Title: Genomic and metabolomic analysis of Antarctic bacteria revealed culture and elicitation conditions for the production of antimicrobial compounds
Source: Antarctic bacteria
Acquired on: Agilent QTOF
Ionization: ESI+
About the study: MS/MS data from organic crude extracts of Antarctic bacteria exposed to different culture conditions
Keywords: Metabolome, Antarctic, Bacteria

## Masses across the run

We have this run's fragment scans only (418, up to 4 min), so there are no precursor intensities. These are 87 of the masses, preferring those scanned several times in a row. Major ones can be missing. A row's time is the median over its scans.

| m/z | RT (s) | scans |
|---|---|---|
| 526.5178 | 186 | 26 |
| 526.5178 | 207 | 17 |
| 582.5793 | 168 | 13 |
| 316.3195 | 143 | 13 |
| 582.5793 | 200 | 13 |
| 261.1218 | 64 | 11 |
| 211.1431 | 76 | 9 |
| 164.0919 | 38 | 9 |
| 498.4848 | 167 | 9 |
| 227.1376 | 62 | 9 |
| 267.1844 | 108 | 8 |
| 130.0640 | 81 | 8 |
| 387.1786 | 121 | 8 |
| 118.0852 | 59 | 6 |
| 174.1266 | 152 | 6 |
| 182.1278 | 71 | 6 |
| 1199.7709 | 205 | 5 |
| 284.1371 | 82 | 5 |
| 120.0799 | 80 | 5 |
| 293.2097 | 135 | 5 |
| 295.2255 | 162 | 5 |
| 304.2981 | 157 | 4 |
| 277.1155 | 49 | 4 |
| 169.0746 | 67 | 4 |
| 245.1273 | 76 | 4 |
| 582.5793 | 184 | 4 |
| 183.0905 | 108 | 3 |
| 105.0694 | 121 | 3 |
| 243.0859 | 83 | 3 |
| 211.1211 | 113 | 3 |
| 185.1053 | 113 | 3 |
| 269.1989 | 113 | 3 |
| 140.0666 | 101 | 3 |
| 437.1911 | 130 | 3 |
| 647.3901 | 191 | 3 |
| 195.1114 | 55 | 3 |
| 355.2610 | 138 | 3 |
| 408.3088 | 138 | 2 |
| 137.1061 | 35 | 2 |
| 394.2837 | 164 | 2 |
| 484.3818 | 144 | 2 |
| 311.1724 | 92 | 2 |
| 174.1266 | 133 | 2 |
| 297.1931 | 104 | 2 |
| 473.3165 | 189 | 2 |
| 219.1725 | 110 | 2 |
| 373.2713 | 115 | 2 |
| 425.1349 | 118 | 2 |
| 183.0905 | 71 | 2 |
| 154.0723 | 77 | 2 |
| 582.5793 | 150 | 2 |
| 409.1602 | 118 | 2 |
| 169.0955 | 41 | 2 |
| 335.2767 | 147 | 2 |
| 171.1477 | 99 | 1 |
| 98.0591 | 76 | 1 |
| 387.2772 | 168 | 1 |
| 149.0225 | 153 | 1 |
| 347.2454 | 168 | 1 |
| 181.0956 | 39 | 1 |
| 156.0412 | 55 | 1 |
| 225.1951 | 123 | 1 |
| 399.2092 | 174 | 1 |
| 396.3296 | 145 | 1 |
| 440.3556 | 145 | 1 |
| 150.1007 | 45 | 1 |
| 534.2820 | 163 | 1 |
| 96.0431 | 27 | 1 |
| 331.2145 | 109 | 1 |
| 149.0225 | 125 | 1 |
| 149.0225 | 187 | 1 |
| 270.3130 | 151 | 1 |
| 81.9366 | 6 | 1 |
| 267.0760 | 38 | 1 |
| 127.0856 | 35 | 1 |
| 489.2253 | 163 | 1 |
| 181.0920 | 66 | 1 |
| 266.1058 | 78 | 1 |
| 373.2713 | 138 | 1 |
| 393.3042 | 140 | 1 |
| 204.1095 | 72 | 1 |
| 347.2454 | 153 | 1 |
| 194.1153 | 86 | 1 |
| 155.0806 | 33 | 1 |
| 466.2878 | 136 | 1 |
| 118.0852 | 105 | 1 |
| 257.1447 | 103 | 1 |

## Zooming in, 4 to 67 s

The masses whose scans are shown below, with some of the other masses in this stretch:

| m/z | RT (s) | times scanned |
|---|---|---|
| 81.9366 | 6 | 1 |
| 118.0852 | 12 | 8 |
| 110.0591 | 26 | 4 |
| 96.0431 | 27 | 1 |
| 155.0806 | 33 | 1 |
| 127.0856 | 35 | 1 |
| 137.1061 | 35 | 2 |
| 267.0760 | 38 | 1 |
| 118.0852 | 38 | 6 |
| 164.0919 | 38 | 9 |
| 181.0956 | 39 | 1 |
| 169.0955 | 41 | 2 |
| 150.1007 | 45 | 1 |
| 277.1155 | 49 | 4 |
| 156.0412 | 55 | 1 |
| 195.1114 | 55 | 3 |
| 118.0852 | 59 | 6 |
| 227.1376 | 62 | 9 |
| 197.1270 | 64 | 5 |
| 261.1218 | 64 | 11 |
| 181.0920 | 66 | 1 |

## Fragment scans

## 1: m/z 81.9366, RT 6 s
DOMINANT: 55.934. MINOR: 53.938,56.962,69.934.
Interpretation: Reads as inorganic or metal-containing ion.

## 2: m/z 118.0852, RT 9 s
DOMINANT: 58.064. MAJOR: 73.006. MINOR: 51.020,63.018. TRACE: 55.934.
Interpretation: Composition C5H12NO2+; not identified further.
Peaks: 58.064 = C3H8N+ (C2H4O2 lost)

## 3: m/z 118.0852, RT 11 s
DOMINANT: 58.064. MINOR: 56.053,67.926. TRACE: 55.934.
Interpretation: Composition C5H12NO2+; not identified further.
Peaks: 58.064 = C3H8N+ (C2H4O2 lost)

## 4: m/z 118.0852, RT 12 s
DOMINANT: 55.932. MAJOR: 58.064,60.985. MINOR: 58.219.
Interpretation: Composition C5H12NO2+; not identified further. A better scan would help confirm this. Much of the strong signal is not assigned to this ion.

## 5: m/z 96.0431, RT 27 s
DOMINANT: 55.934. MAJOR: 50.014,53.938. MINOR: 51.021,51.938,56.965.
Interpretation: Composition C5H6NO+; not identified further. A better scan would help confirm this. Much of the strong signal is not assigned to this ion.

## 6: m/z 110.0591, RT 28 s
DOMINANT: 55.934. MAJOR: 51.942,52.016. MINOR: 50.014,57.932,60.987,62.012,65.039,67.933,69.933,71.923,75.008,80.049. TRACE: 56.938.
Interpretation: C6H8NO+; most likely C6H7NO as [M+H]+. No structure assigned. Much of the strong signal is not assigned to this ion.

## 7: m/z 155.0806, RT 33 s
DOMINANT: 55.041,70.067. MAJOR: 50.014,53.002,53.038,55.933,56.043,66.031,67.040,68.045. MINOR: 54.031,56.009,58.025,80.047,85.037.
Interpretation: C7H11N2O2+; most likely C7H10N2O2 as [M+H]+. No structure assigned.

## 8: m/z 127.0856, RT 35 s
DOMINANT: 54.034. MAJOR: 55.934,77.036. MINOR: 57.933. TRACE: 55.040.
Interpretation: C6H11N2O+; most likely C6H10N2O as [M+H]+. No structure assigned.
Peaks: 54.034 = C3H4N+ (C3H7NO lost)

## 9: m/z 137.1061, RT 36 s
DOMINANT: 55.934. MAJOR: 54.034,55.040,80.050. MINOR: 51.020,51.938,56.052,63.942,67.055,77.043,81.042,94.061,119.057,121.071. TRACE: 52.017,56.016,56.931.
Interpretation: Ion formula probably C8H13N2+.
Possible structures for C8H12N2 [M+H]+ (probability): 5-Ethyl-2,3-dimethylpyrazine, CCc1cnc(C)c(C)n1 0.32 | 2,3,5,6-Tetramethylpyrazine, Cc1nc(C)c(C)nc1C 0.07 | 3-ethenyliminohexa-1,4-dien-2-amine, C=CN=C(C=CC)C(=C)N 0.03 | something else 0.58
Peaks: 52.017 = C3H2N+ (C5H11N lost) | 54.034 = C3H4N+ (C5H9N lost) | 67.055 = C5H7+ (C3H6N2 lost) | 80.050 = C5H6N+ (C3H7N lost)

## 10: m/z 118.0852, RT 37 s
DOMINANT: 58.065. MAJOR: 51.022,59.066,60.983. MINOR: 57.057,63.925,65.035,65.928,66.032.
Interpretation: Ion formula probably C5H12NO2+.
Peaks: 51.022 = C4H3+ | 58.065 = C3H8N+ (C2H4O2 lost) | 66.032 = C4H4N+

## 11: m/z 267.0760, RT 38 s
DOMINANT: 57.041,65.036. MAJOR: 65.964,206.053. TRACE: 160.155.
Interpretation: Ion formula probably C15H11N2O3+. A better scan would help confirm this. Much of the strong signal is not assigned to this ion.

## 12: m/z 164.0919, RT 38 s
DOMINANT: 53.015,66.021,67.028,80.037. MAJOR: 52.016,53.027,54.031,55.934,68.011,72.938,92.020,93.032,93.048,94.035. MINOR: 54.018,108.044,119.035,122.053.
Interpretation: C7H10N5+; most likely C7H9N5 as [M+H]+. No structure assigned.
Possible structures for C7H9N5 [M+H]+ (probability): 6-dimethylaminopurine, CN(C)c1ncnc2nc[nH]c12 0.43 | N,2-dimethyl-[1,2,4]triazolo[4,3-b]pyridazin-3-imine, CN=c1n(C)nc2cccnn12 0.08 | something else 0.49
Peaks: 52.016 = C3H2N+ | 53.015 = C2HN2+ | 67.028 = C3H3N2+ (C4H7N3 lost) | 119.035 = C5H3N4+ (C2H7N lost)

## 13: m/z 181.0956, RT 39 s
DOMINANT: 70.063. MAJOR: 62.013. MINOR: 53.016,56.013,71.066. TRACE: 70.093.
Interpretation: Composition C9H13N2O2+; not identified further. A better scan would help confirm this.
Peaks: 56.013 = C2H2NO+ | 70.063 = C4H8N+

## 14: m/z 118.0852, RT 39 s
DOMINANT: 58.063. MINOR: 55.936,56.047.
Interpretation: Composition C5H12NO2+; not identified further.
Peaks: 58.063 = C3H8N+ (C2H4O2 lost)

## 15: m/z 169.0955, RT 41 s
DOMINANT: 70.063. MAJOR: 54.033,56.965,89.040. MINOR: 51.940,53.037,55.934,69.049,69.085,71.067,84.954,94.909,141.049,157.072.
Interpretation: Composition C8H13N2O2+; not identified further. A better scan would help confirm this. Much of the strong signal is not assigned to this ion.

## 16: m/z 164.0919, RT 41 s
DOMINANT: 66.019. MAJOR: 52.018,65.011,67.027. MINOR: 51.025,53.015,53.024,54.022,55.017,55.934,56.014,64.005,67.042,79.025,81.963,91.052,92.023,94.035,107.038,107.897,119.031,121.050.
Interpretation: C7H10N5+; most likely C7H9N5 as [M+H]+. No structure assigned. A better scan would help confirm this.
Possible structures for C7H9N5 [M+H]+ (probability): 6-dimethylaminopurine, CN(C)c1ncnc2nc[nH]c12 0.41 | N,N-dimethylpurin-4-amine, CN(C)C12N=CN=CC1=NC=N2 0.04 | something else 0.55
Peaks: 52.018 = C3H2N+ | 67.027 = C3H3N2+ (C4H7N3 lost) | 92.023 = C4H2N3+ (C3H8N2 lost) | 121.050 = C5H5N4+ (C2H5N lost)

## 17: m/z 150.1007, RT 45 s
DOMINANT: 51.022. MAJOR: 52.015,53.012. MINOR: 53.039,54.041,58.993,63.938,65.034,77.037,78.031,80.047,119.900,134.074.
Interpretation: Ion formula probably C8H12N3+. A better scan would help confirm this. Much of the strong signal is not assigned to this ion.

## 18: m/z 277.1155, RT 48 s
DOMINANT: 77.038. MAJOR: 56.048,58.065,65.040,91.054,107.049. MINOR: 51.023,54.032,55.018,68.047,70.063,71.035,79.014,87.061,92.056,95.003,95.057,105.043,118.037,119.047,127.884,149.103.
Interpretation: Tentatively cyclo(3-Hydroxy-Pro-Tyr), O=C1NC(Cc2ccc(O)cc2)C(=O)N2CC(O)CC12 or a related isomer (C14H16N2O4, [M+H]+). Class: Carboxylic acids and derivatives.
Peaks: 51.023 = C4H3+ | 55.018 = C3H3O+ | 56.048 = C3H6N+ | 58.065 = C3H8N+ | 77.038 = C6H5+ | 91.054 = C7H7+ | 107.049 = C7H7O+

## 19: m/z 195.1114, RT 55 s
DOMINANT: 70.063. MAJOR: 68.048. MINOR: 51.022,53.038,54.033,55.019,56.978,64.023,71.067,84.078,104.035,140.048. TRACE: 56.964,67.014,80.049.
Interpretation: Tentatively O=C1C2CCCN2C(=O)C2CCCN12 or a related isomer (C10H14N2O2, [M+H]+).
Peaks: 51.022 = C4H3+ | 53.038 = C4H5+ | 54.033 = C3H4N+ | 55.019 = C3H3O+ | 68.048 = C4H6N+ | 70.063 = C4H8N+ | 80.049 = C5H6N+

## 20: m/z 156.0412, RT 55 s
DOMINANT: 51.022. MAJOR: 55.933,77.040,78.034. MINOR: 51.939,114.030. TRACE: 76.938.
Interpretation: Ion formula probably C5H11KNO2+. This ion alone may not settle the call.

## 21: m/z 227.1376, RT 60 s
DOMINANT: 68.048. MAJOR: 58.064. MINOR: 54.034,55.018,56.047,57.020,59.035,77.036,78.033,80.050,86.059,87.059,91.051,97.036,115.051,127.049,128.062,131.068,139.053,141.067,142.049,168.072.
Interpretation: Ion formula probably C11H19N2O3+. Class: Carboxylic acids and derivatives.
Peaks: 54.034 = C3H4N+ | 55.018 = C3H3O+ | 58.064 = C3H8N+ | 68.048 = C4H6N+ | 78.033 = C5H4N+ | 80.050 = C5H6N+ | 86.059 = C4H8NO+ | 91.051 = C2H7N2O2+ | 115.051 = C4H7N2O2+ | 127.049 = C5H7N2O2+ | 141.067 = C6H9N2O2+ (C5H10O lost) | 142.049 = C6H8NO3+ (C5H11N lost)

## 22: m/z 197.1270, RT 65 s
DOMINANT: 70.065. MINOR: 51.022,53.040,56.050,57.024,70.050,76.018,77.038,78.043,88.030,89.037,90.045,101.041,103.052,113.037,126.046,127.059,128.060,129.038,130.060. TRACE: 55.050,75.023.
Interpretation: C10H17N2O2+; most likely C10H16N2O2 as [M+H]+. No structure assigned. A better scan would help confirm this.
Peaks: 51.022 = C4H3+ | 56.050 = C3H6N+ | 70.065 = C4H8N+ | 77.038 = C6H5+ | 89.037 = C7H5+

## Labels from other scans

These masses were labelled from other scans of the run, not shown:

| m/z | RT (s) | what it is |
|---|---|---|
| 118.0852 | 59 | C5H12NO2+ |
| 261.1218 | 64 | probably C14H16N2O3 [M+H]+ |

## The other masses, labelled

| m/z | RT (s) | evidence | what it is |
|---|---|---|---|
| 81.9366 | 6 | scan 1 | probably an inorganic or metal-containing ion |
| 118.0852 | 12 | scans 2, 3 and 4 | C5H12NO2+ |
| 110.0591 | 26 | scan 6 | probably C6H7NO [M+H]+ (the spectrum may be mixed) |
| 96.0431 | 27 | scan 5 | probably C5H6NO+ (the spectrum may be mixed) |
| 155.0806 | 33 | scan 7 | probably C7H10N2O2 [M+H]+ |
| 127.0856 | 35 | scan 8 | probably C6H10N2O [M+H]+ |
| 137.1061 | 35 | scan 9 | tentatively C8H13N2+ |
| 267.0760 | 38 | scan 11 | tentatively C15H11N2O3+ (the spectrum may be mixed) |
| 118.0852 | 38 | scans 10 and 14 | tentatively C5H12NO2+ |
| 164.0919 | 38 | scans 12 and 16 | probably C7H9N5 [M+H]+ |
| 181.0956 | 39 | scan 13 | probably C9H13N2O2+ |
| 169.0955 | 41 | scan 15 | probably C8H13N2O2+ (the spectrum may be mixed) |
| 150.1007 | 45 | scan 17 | tentatively C8H12N3+ (the spectrum may be mixed) |
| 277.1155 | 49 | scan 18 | tentatively cyclo(3-Hydroxy-Pro-Tyr) or an isomer, C14H16N2O4 [M+H]+ |
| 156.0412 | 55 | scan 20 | tentatively C5H11KNO2+ |
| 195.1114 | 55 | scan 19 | tentatively O=C1C2CCCN2C(=O)C2CCCN12 or an isomer, C10H14N2O2 [M+H]+ |
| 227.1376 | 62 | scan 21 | tentatively C11H19N2O3+ |
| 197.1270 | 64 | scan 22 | probably C10H16N2O2 [M+H]+ |
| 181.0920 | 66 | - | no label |